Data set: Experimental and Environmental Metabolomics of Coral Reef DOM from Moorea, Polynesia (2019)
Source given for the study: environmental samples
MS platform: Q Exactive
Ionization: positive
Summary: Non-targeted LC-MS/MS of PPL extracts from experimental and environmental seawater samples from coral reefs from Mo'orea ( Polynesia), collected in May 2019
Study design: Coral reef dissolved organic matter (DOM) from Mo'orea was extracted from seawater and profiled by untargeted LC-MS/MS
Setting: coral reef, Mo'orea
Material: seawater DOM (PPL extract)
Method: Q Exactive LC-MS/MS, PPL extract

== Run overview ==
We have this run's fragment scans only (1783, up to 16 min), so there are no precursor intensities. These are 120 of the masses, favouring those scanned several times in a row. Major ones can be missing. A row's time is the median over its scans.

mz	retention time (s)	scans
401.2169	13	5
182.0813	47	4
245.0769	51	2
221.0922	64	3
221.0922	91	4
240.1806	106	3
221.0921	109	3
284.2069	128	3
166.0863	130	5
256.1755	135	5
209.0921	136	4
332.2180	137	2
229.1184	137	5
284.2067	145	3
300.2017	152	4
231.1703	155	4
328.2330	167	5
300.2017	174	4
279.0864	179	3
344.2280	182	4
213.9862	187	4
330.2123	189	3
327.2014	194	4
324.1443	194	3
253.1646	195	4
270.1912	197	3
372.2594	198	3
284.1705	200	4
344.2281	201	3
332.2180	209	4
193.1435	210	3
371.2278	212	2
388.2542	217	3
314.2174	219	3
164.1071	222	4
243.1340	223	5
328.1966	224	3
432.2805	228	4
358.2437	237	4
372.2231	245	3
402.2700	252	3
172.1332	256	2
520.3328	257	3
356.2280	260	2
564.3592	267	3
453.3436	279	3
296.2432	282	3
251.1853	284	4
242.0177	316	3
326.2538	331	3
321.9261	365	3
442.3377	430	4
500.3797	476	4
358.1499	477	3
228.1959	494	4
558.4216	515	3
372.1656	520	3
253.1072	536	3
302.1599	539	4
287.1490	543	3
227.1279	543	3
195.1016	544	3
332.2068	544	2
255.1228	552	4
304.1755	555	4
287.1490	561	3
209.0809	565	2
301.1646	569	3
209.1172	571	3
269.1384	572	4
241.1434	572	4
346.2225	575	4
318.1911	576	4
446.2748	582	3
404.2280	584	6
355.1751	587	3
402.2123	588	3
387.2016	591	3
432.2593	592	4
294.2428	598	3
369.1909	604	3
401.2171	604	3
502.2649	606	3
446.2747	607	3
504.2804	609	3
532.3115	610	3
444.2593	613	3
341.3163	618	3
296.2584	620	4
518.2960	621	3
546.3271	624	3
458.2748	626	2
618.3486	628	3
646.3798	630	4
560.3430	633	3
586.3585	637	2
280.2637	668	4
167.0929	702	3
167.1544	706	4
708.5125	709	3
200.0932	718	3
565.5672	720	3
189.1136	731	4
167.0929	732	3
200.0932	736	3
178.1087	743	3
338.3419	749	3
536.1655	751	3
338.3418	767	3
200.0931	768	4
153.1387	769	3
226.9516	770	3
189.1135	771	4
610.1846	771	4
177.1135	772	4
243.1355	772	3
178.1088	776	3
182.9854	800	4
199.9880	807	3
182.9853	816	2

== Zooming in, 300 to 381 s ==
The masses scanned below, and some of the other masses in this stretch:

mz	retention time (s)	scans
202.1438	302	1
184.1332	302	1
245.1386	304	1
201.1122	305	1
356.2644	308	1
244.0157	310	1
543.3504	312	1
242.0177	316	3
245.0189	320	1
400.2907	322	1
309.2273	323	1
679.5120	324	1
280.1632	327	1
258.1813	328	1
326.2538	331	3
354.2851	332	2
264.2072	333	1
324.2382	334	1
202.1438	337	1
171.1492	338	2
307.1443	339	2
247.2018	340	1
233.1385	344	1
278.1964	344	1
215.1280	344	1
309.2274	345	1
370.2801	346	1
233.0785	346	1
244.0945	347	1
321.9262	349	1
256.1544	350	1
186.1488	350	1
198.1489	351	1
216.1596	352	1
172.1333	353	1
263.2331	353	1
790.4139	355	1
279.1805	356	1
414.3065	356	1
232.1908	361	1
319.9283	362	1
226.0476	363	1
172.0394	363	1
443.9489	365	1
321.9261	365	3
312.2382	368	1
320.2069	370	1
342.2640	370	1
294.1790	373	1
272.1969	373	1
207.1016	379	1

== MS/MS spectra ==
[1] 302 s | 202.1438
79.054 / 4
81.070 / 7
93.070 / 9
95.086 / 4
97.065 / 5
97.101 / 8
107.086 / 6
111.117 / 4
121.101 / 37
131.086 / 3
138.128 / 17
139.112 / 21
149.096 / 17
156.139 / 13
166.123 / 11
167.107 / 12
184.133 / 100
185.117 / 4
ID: [M+H]+ of C10H19NO3; best candidate, uncertain: 10-amino-10-oxodecanoic acid, NC(=O)CCCCCCCCC(=O)O. (p = 0.62). Class: Fatty Acyls.
Candidates for C10H19NO3 [M+H]+, with the chance of each: 10-amino-10-oxodecanoic acid, NC(=O)CCCCCCCCC(=O)O: 62%; 8-amino-3,6-dimethyl-8-oxooctanoic acid, CC(CCC(C)CC(=O)O)CC(N)=O: 8%; none of these: 30%
Peak formulas, by exact mass: m/z 184.133 C10H18NO2+ (H2O lost); m/z 167.107 C10H15O2+ (H2O + NH3 lost); m/z 166.123 C10H16NO+ (2 H2O lost); m/z 156.139 C9H18NO+ (CH2O2 lost); m/z 149.096 C10H13O+ (2 H2O + NH3 lost); m/z 139.112 C9H15O+ (CH5NO2 lost); m/z 138.128 C9H16N+ (CH2O2 + H2O lost); m/z 121.101 C9H13+; m/z 107.086 C8H11+; m/z 97.101 C7H13+; m/z 97.065 C6H9O+; m/z 95.086 C7H11+; m/z 93.070 C7H9+; m/z 81.070 C6H9+; m/z 79.054 C6H7+

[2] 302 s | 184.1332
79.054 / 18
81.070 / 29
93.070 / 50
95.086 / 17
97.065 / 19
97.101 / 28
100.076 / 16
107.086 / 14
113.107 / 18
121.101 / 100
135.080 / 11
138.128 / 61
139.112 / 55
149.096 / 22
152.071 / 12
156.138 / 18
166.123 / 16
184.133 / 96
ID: Elutes with scan 1, and together they fit one molecule, C10H19NO3, as [M+H]+ there and [M+H-H2O]+ here. So this ion is probably C10H18NO2+.
Peak formulas, by exact mass: m/z 184.133 C10H18NO2+ (precursor); m/z 166.123 C10H16NO+ (H2O lost); m/z 156.138 C9H18NO+ (CO lost); m/z 149.096 C10H13O+ (H2O + NH3 lost); m/z 139.112 C9H15O+ (CH3NO lost); m/z 138.128 C9H16N+ (CH2O2 lost); m/z 135.080 C9H11O+; m/z 121.101 C9H13+ (CH5NO2 lost); m/z 107.086 C8H11+ (C2H7NO2 lost); m/z 100.076 C5H10NO+ (C5H8O lost); m/z 97.101 C7H13+ (C3H5NO2 lost); m/z 97.065 C6H9O+ (C4H9NO lost); m/z 95.086 C7H11+ (C3H7NO2 lost); m/z 93.070 C7H9+ (C3H9NO2 lost); m/z 81.070 C6H9+; m/z 79.054 C6H7+

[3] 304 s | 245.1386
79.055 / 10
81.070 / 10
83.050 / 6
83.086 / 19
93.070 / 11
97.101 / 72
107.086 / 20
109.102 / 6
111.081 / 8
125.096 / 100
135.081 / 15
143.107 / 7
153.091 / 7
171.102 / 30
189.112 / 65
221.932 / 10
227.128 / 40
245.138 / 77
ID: Level 3: related to the [M+H]+ ion of Diethyl 2-methyl-3-oxosuccinate, CCOC(=O)C(=O)C(C)C(=O)OCC, with +C3H6 (+42.0470 Da). Likely C12H20O5, observed as [M+H]+. The link is tentative.
Peak formulas, by exact mass: m/z 245.138 C12H21O5+ (precursor); m/z 189.112 C9H17O4+ (C3H4O lost); m/z 171.102 C9H15O3+ (C3H6O2 lost); m/z 153.091 C9H13O2+ (C3H8O3 lost); m/z 135.081 C9H11O+; m/z 125.096 C8H13O+; m/z 111.081 C7H11O+; m/z 109.102 C8H13+; m/z 107.086 C8H11+; m/z 97.101 C7H13+; m/z 93.070 C7H9+; m/z 83.086 C6H11+; m/z 81.070 C6H9+; m/z 79.055 C6H7+

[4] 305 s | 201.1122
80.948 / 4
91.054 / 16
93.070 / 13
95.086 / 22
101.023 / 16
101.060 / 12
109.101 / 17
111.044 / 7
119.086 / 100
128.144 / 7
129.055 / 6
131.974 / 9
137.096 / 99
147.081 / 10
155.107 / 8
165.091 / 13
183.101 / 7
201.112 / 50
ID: The ion is C10H17O4+. (p = 1.00).
Peak formulas, by exact mass: m/z 201.112 C10H17O4+ (precursor); m/z 183.101 C10H15O3+ (H2O lost); m/z 165.091 C10H13O2+ (2 H2O lost); m/z 155.107 C9H15O2+ (CH2O2 lost); m/z 147.081 C10H11O+ (3 H2O lost); m/z 137.096 C9H13O+ (CH2O2 + H2O lost); m/z 129.055 C6H9O3+ (C4H8O lost); m/z 119.086 C9H11+; m/z 111.044 C6H7O2+ (C4H10O2 lost); m/z 109.101 C8H13+ (C2H4O4 lost); m/z 101.060 C5H9O2+; m/z 101.023 C4H5O3+; m/z 95.086 C7H11+; m/z 93.070 C7H9+; m/z 91.054 C7H7+

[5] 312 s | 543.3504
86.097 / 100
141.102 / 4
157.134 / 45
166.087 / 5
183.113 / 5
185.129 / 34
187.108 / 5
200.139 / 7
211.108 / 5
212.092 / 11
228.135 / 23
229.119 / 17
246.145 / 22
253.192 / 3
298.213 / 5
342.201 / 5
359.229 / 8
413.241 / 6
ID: Ion C25H47N6O7+, likely [M+H]+ of C25H46N6O7; structure open. (p = 0.97).
Peak formulas, by exact mass: m/z 359.229 C16H31N4O5+; m/z 298.213 C15H28N3O3+; m/z 246.145 C10H20N3O4+; m/z 229.119 C10H17N2O4+; m/z 228.135 C10H18N3O3+; m/z 212.092 C10H14NO4+; m/z 211.108 C10H15N2O3+; m/z 200.139 C9H18N3O2+; m/z 187.108 C8H15N2O3+; m/z 185.129 C9H17N2O2+; m/z 183.113 C9H15N2O2+; m/z 166.087 C9H12NO2+; m/z 157.134 C8H17N2O+; m/z 86.097 C5H12N+

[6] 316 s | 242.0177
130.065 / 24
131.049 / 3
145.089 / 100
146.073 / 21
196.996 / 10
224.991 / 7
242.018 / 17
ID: Ion C10H13BrNO+, likely [M+H]+ of C10H12BrNO; structure open. (p = 0.99).
Peak formulas, by exact mass: m/z 242.018 C10H13BrNO+ (precursor); m/z 224.991 C10H10BrO+ (NH3 lost); m/z 196.996 C9H10Br+ (CH3NO lost); m/z 146.073 C10H10O+•; m/z 145.089 C10H11N+•; m/z 130.065 C9H8N+

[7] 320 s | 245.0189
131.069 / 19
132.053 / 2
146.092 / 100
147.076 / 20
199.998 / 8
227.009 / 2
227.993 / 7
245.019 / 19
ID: Formula: undetermined. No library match.

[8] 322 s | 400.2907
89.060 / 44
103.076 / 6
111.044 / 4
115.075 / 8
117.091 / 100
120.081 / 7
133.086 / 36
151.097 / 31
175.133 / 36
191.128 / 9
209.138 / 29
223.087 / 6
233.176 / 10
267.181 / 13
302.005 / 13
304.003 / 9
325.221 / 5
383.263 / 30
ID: Ion C18H42NO8+, likely [M+NH4]+ of C18H38O8; structure open. (p = 0.92). Class: Organooxygen compounds.
Candidates for C18H38O8 [M+NH4]+, with the chance of each: CC(CO)OCC(C)OCC(C)OCC(C)OCCOCCOCCO (in silico): 6%; OCCCOCCCOCCCOCCCOCCOCCOCCO (in silico): 4%; none of these: 90%
Peak formulas, by exact mass: m/z 267.181 C12H27O6+; m/z 209.138 C9H21O5+; m/z 191.128 C9H19O4+; m/z 175.133 C9H19O3+; m/z 151.097 C6H15O4+; m/z 133.086 C6H13O3+; m/z 117.091 C6H13O2+; m/z 115.075 C6H11O2+; m/z 111.044 C6H7O2+; m/z 103.076 C5H11O2+; m/z 89.060 C4H9O2+

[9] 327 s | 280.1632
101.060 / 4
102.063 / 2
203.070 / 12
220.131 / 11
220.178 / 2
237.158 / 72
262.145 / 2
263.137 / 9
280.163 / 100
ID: Ion C12H23N3NaO3+, likely [M+Na]+ of C12H23N3O3; structure open. (p = 0.75). Class: Carboxylic acids and derivatives.
Peak formulas, by exact mass: m/z 280.163 C12H23N3NaO3+ (precursor); m/z 263.137 C12H20N2NaO3+ (NH3 lost); m/z 237.158 C11H22N2NaO2+ (HNCO lost); m/z 220.131 C11H19NNaO2+ (CH4N2O lost); m/z 101.060 C5H9O2+

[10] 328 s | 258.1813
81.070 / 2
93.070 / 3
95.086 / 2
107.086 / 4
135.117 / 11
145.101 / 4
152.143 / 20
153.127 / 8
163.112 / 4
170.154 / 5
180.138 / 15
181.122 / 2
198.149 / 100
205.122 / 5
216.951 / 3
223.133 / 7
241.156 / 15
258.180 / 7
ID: Elutes with scan 9, and together they fit one molecule, C12H23N3O3, as [M+Na]+ there and [M+H]+ here. The ion is then C12H24N3O3+.
Peak formulas, by exact mass: m/z 258.180 C12H24N3O3+ (precursor); m/z 241.156 C12H21N2O3+ (NH3 lost); m/z 198.149 C11H20NO2+ (CH4N2O lost); m/z 180.138 C11H18NO+ (CH6N2O2 lost); m/z 170.154 C10H20NO+ (C2H4N2O2 lost); m/z 163.112 C11H15O+; m/z 153.127 C10H17O+; m/z 152.143 C10H18N+; m/z 135.117 C10H15+

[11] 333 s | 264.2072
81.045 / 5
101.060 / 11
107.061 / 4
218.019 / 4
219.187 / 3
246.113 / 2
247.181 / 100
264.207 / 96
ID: Ion C15H26N3O+, likely [M+H]+ of C15H25N3O; structure open. (p = 0.79).
Candidates for C15H25N3O [M+H]+, with the chance of each: 4-[4-(2-methoxyphenyl)piperazin-1-yl]butan-1-amine, COc1ccccc1N1CCN(CCCCN)CC1: 11%; NC1CC(=O)N2CC3CCCN4CCCC(C34)C2C1: 4%; none of these: 85%
Peak formulas, by exact mass: m/z 264.207 C15H26N3O+ (precursor); m/z 247.181 C15H23N2O+ (NH3 lost); m/z 81.045 C4H5N2+

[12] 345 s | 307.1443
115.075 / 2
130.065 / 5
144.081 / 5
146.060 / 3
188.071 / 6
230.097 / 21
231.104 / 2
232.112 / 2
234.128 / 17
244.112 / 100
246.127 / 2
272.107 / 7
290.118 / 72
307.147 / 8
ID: [M+H]+ of C19H18N2O2, probably O=C(O)C1Cc2c([nH]c3ccccc23)C(Cc2ccccc2)N1. (p = 0.70).
Candidates for C19H18N2O2 [M+H]+, with the chance of each: O=C(O)C1Cc2c([nH]c3ccccc23)C(Cc2ccccc2)N1: 70%; none of these: 30%
Peak formulas, by exact mass: m/z 307.147 C19H19N2O2+ (precursor); m/z 290.118 C19H16NO2+ (NH3 lost); m/z 272.107 C19H14NO+ (H2O + NH3 lost); m/z 244.112 C18H14N+ (CH5NO2 lost); m/z 234.128 C17H16N+ (C2H3NO2 lost); m/z 230.097 C17H12N+ (C2H7NO2 lost); m/z 188.071 C11H10NO2+; m/z 144.081 C10H10N+; m/z 130.065 C9H8N+ indolylmethyl (quinolinium)

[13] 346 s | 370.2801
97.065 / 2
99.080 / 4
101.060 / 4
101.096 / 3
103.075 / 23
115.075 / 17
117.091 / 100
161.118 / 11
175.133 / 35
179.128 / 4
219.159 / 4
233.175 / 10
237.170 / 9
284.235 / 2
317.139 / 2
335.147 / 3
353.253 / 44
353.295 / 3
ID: Ion C17H40NO7+, likely [M+NH4]+ of C17H36O7; structure open. (p = 0.98). Class: Organooxygen compounds.
Peak formulas, by exact mass: m/z 353.253 C17H37O7+ (NH3 lost); m/z 237.170 C11H25O5+; m/z 179.128 C8H19O4+; m/z 175.133 C9H19O3+; m/z 161.118 C8H17O3+; m/z 117.091 C6H13O2+; m/z 115.075 C6H11O2+; m/z 103.075 C5H11O2+; m/z 101.060 C5H9O2+; m/z 99.080 C6H11O+

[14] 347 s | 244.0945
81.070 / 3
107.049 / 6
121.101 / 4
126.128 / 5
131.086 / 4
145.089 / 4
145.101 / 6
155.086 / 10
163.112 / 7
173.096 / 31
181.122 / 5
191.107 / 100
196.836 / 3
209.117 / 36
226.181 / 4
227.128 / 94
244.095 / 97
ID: Ion C12H15NNaO3+, likely [M+Na]+ of C12H15NO3; structure open. This ion alone may not settle the call. (p = 0.89).
Peak formulas, by exact mass: m/z 244.095 C12H15NNaO3+ (precursor); m/z 191.107 C12H15O2+ (NNaO lost); m/z 173.096 C12H13O+ (H2NNaO2 lost); m/z 163.112 C11H15O+ (CNNaO2 lost); m/z 155.086 C12H11+; m/z 145.101 C11H13+ (CH2NNaO3 lost); m/z 107.049 C7H7O+

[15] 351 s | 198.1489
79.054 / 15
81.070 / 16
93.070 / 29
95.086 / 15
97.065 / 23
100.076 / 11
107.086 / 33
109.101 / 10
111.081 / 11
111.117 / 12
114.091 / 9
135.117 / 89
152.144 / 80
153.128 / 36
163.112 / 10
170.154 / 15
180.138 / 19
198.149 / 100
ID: The ion is C11H20NO2+. (p = 1.00).
Peak formulas, by exact mass: m/z 198.149 C11H20NO2+ (precursor); m/z 180.138 C11H18NO+ (H2O lost); m/z 170.154 C10H20NO+ (CO lost); m/z 163.112 C11H15O+ (H2O + NH3 lost); m/z 153.128 C10H17O+ (CH3NO lost); m/z 152.144 C10H18N+ (CH2O2 lost); m/z 135.117 C10H15+ (CH5NO2 lost); m/z 114.091 C6H12NO+ (C5H8O lost); m/z 111.117 C8H15+ (C3H5NO2 lost); m/z 111.081 C7H11O+ (C4H9NO lost); m/z 109.101 C8H13+ (C3H7NO2 lost); m/z 107.086 C8H11+ (C3H9NO2 lost); m/z 100.076 C5H10NO+ (C6H10O lost); m/z 97.065 C6H9O+; m/z 95.086 C7H11+; m/z 93.070 C7H9+; m/z 81.070 C6H9+; m/z 79.054 C6H7+

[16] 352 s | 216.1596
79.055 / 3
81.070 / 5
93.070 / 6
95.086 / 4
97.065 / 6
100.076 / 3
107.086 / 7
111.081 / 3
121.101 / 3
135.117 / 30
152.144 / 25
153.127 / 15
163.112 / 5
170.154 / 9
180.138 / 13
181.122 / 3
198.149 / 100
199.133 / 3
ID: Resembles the [M+H]+ spectrum of a known compound (CCCC(C)CC(CN)CC(=O)O, m/z 188.1645); the precursor differs by +CO. Likely C11H21NO3, observed as [M+H]+. The link is tentative.
Peak formulas, by exact mass: m/z 199.133 C11H19O3+ (NH3 lost); m/z 198.149 C11H20NO2+ (H2O lost); m/z 181.122 C11H17O2+ (H2O + NH3 lost); m/z 180.138 C11H18NO+ (2 H2O lost); m/z 170.154 C10H20NO+ (CH2O2 lost); m/z 163.112 C11H15O+ (2 H2O + NH3 lost); m/z 153.127 C10H17O+ (CH5NO2 lost); m/z 152.144 C10H18N+ (CH2O2 + H2O lost); m/z 135.117 C10H15+; m/z 111.081 C7H11O+; m/z 107.086 C8H11+; m/z 100.076 C5H10NO+; m/z 97.065 C6H9O+; m/z 95.086 C7H11+; m/z 93.070 C7H9+; m/z 81.070 C6H9+; m/z 79.055 C6H7+

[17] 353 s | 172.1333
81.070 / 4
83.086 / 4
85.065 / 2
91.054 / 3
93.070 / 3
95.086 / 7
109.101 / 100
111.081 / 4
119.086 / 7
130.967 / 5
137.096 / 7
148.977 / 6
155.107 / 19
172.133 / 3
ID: Ion C9H18NO2+, likely [M+NH4]+ of C9H14O2; structure open. (p = 0.83).
Peak formulas, by exact mass: m/z 172.133 C9H18NO2+ (precursor); m/z 155.107 C9H15O2+ (NH3 lost); m/z 137.096 C9H13O+ (H2O + NH3 lost); m/z 119.086 C9H11+ (2 H2O + NH3 lost); m/z 111.081 C7H11O+ (C2H7NO lost); m/z 109.101 C8H13+ (CH5NO2 lost); m/z 95.086 C7H11+ (C2H7NO2 lost); m/z 83.086 C6H11+ (C3H7NO2 lost); m/z 81.070 C6H9+ (C3H9NO2 lost)

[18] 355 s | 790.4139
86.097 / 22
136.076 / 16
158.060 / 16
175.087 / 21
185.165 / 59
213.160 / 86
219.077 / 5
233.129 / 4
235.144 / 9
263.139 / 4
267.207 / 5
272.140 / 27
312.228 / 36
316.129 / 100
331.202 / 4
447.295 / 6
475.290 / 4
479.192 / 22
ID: Fragments with one fitting formula: 136.076 C8H10NO+, 86.097 C5H12N+. Possible markers: 136.076 (tyrosine immonium), 86.097 (leucine or isoleucine immonium). Formula: undetermined. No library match.

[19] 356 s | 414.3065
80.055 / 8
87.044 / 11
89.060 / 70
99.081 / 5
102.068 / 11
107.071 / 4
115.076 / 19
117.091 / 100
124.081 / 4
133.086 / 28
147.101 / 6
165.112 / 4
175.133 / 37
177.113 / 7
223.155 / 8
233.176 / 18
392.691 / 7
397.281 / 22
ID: Ion C19H44NO8+, likely [M+NH4]+ of C19H40O8; structure open. (p = 0.97).
Candidates for C19H40O8 [M+NH4]+, with the chance of each: CC(CO)OCC(C)OCC(C)OCC(C)OCC(C)OCCOCCO (in silico): 12%; COCC(O)COC(C)COC(C)COC(C)COC(C)COC(C)CO: 5%; OCCCOCCCOCCCOCCCOCCCOCCOCCO (in silico): 3%; none of these: 80%
Peak formulas, by exact mass: m/z 397.281 C19H41O8+ (NH3 lost); m/z 223.155 C10H23O5+; m/z 177.113 C8H17O4+; m/z 175.133 C9H19O3+; m/z 165.112 C7H17O4+; m/z 147.101 C7H15O3+; m/z 133.086 C6H13O3+; m/z 117.091 C6H13O2+; m/z 115.076 C6H11O2+; m/z 107.071 C4H11O3+; m/z 99.081 C6H11O+; m/z 89.060 C4H9O2+; m/z 87.044 C4H7O2+

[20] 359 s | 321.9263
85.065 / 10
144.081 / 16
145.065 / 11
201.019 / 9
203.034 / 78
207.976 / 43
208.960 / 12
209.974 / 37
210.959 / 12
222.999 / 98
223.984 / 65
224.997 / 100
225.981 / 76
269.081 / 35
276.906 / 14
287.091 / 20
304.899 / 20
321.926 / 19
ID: Losses from the precursor: CH3NO to 276.906. Formula: undetermined. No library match.

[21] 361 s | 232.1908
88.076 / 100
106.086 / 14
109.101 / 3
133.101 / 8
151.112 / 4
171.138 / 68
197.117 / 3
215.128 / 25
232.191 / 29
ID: The ion is C12H26NO3+. (p = 1.00). Class: Fatty Acyls.
Peak formulas, by exact mass: m/z 232.191 C12H26NO3+ (precursor); m/z 171.138 C10H19O2+ (C2H7NO lost); m/z 151.112 C10H15O+; m/z 133.101 C10H13+; m/z 106.086 C4H12NO2+; m/z 88.076 C4H10NO+

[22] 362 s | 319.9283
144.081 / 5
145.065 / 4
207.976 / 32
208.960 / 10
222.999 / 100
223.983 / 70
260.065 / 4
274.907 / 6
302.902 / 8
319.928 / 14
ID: Tentative composition C10H12Br2NO+. (p = 0.74).
Peak formulas, by exact mass: m/z 319.928 C10H12Br2NO+ (precursor); m/z 302.902 C10H9Br2O+ (NH3 lost); m/z 274.907 C9H9Br2+ (CH3NO lost); m/z 223.983 C10H9BrO+•; m/z 222.999 C10H10BrN+•; m/z 207.976 C9H7BrN+; m/z 145.065 C10H9O+; m/z 144.081 C10H10N+

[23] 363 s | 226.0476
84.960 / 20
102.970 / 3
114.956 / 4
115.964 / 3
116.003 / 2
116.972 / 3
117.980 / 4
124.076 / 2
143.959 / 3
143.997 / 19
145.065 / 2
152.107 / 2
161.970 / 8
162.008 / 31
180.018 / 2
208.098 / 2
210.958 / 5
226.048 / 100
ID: Likely calcium adduct ion: CaC4H14N2O6+. (p = 0.59)

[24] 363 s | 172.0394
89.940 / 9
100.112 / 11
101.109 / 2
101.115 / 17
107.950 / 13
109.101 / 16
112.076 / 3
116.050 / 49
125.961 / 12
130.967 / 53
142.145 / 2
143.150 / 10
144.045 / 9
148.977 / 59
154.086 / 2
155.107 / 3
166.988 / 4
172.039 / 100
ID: Tentative composition C10H6NO2+. This spectrum alone may not be enough to confirm it. Some main peaks are unassigned, so the spectrum may be mixed.

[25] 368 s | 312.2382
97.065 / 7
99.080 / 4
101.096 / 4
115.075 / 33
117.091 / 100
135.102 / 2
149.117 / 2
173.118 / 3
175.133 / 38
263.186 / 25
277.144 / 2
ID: Tentative composition C14H34NO6+. (p = 0.61).
Peak formulas, by exact mass: m/z 263.186 C13H27O5+; m/z 117.091 C6H13O2+; m/z 115.075 C6H11O2+; m/z 97.065 C6H9O+

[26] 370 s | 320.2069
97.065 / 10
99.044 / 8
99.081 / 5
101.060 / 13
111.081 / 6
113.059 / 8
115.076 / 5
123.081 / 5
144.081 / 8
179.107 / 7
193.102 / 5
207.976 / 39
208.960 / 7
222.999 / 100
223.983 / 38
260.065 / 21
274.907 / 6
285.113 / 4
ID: The ion is C15H30NO6+. This scan alone may not settle the call. Some main peaks are unassigned, so the spectrum may be mixed.

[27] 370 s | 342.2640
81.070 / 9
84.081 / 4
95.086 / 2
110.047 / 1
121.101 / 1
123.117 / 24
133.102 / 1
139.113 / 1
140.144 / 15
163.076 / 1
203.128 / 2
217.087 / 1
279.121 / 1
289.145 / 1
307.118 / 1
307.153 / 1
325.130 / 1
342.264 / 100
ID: The ion is C19H36NO4+. (p = 1.00). Class: Fatty Acyls.
Peak formulas, by exact mass: m/z 342.264 C19H36NO4+ (precursor); m/z 203.128 C10H19O4+; m/z 140.144 C9H18N+; m/z 123.117 C9H15+; m/z 95.086 C7H11+; m/z 84.081 C5H10N+; m/z 81.070 C6H9+

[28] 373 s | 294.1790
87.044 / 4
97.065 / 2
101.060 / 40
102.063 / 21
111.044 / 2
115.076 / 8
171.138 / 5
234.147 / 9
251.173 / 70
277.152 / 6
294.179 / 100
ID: Losses from the precursor: HNCO to 251.173. Fragments with one fitting formula: 171.138 C10H19O2+, 115.076 C6H11O2+, 101.060 C5H9O2+, 87.044 C4H7O2+. Formula: undetermined. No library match.

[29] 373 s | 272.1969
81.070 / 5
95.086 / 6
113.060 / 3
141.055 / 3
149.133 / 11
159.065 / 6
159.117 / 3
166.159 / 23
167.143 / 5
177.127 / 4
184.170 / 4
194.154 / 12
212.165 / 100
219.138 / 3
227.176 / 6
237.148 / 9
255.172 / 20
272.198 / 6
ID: Ion C13H26N3O3+, likely [M+H]+ of C13H25N3O3; structure open. (p = 0.85).
Peak formulas, by exact mass: m/z 272.198 C13H26N3O3+ (precursor); m/z 227.176 C12H23N2O2+ (CH3NO lost); m/z 212.165 C12H22NO2+ (CH4N2O lost); m/z 194.154 C12H20NO+ (CH6N2O2 lost); m/z 184.170 C11H22NO+ (C2H4N2O2 lost); m/z 167.143 C11H19O+; m/z 166.159 C11H20N+; m/z 149.133 C11H17+; m/z 95.086 C7H11+; m/z 81.070 C6H9+

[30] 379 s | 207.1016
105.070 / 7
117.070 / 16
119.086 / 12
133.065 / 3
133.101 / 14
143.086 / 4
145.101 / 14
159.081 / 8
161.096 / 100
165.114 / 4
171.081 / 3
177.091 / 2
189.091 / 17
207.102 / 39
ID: The ion is C12H15O3+. (p = 1.00).
Peak formulas, by exact mass: m/z 207.102 C12H15O3+ (precursor); m/z 189.091 C12H13O2+ (H2O lost); m/z 161.096 C11H13O+ (CH2O2 lost); m/z 159.081 C11H11O+ (CH4O2 lost); m/z 145.101 C11H13+ (CH2O3 lost); m/z 143.086 C11H11+ (CH2O2 + H2O lost); m/z 133.101 C10H13+ (C2H2O3 lost); m/z 119.086 C9H11+ (C3H4O3 lost); m/z 117.070 C9H9+ (C3H6O3 lost); m/z 105.070 C8H9+

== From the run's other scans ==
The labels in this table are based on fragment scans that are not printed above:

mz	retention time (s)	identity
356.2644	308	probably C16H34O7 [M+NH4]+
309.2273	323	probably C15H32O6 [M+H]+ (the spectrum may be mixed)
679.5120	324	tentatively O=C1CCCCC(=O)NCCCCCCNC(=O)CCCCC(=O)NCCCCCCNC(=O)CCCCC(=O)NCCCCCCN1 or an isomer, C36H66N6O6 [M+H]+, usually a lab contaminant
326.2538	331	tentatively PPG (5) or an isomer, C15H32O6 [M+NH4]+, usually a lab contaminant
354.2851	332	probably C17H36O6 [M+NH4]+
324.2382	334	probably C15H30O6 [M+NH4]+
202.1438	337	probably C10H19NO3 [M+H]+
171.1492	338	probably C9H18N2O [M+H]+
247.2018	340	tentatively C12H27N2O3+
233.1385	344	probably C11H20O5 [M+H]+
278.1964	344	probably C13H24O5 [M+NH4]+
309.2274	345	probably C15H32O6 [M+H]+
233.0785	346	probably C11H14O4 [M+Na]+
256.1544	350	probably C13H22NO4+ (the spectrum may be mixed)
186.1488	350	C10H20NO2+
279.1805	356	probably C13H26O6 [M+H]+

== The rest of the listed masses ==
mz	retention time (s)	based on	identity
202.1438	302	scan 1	tentatively 10-amino-10-oxodecanoic acid, C10H19NO3 [M+H]+
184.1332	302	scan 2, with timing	probably [M+H-H2O]+ of the molecule that gives 202.1438 (tentatively 10-amino-10-oxodecanoic acid)
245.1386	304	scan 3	probably C12H20O5 [M+H]+
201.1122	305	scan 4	C10H17O4+
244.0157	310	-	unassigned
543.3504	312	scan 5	probably C25H46N6O7 [M+H]+
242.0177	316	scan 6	probably C10H12BrNO [M+H]+
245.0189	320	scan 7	unassigned
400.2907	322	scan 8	probably C18H38O8 [M+NH4]+
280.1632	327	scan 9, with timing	probably [M+Na]+ of the molecule that gives 258.1813 (C12H23N3O3)
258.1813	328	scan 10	probably C12H23N3O3 [M+H]+
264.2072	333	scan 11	probably C15H25N3O [M+H]+
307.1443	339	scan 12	likely O=C(O)C1Cc2c([nH]c3ccccc23)C(Cc2ccccc2)N1, C19H18N2O2 [M+H]+
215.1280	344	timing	probably [M+H-H2O]+ of the molecule that gives 233.1385 (C11H20O5)
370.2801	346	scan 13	probably C17H36O7 [M+NH4]+
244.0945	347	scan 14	probably C12H15NO3 [M+Na]+
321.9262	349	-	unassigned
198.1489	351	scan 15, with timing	probably [M+H-H2O]+ of the molecule that gives 216.1596 (C11H21NO3)
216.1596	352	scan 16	probably C11H21NO3 [M+H]+
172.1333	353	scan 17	probably C9H14O2 [M+NH4]+
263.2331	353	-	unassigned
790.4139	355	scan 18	unassigned
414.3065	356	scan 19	probably C19H40O8 [M+NH4]+
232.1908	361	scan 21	C12H26NO3+
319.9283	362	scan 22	tentatively C10H12Br2NO+
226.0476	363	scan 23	probably a calcium adduct ion
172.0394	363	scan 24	tentatively C10H6NO2+ (the spectrum may be mixed)
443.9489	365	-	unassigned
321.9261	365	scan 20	unassigned
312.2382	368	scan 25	tentatively C14H34NO6+
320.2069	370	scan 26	probably C15H30NO6+ (the spectrum may be mixed)
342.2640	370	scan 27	C19H36NO4+
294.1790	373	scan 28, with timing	probably [M+Na]+ of the molecule that gives 272.1969 (C13H25N3O3)
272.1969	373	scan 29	probably C13H25N3O3 [M+H]+
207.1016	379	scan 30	C12H15O3+

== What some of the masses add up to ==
- At 302 s, 2 masses probably come from one molecule, tentatively 10-amino-10-oxodecanoic acid (C10H19NO3): 202.1438 [M+H]+ and 184.1332 [M+H-H2O]+.
- At 328 s, 2 masses probably come from one molecule, C12H23N3O3: 258.1813 [M+H]+ and 280.1632 [M+Na]+.
- At 344 s, 2 masses probably come from one molecule, C11H20O5: 233.1385 [M+H]+ and 215.1280 [M+H-H2O]+.
- At 352 s, 2 masses probably come from one molecule, C11H21NO3: 216.1596 [M+H]+ and 198.1489 [M+H-H2O]+.
- At 373 s, 2 masses probably come from one molecule, C13H25N3O3: 272.1969 [M+H]+ and 294.1790 [M+Na]+.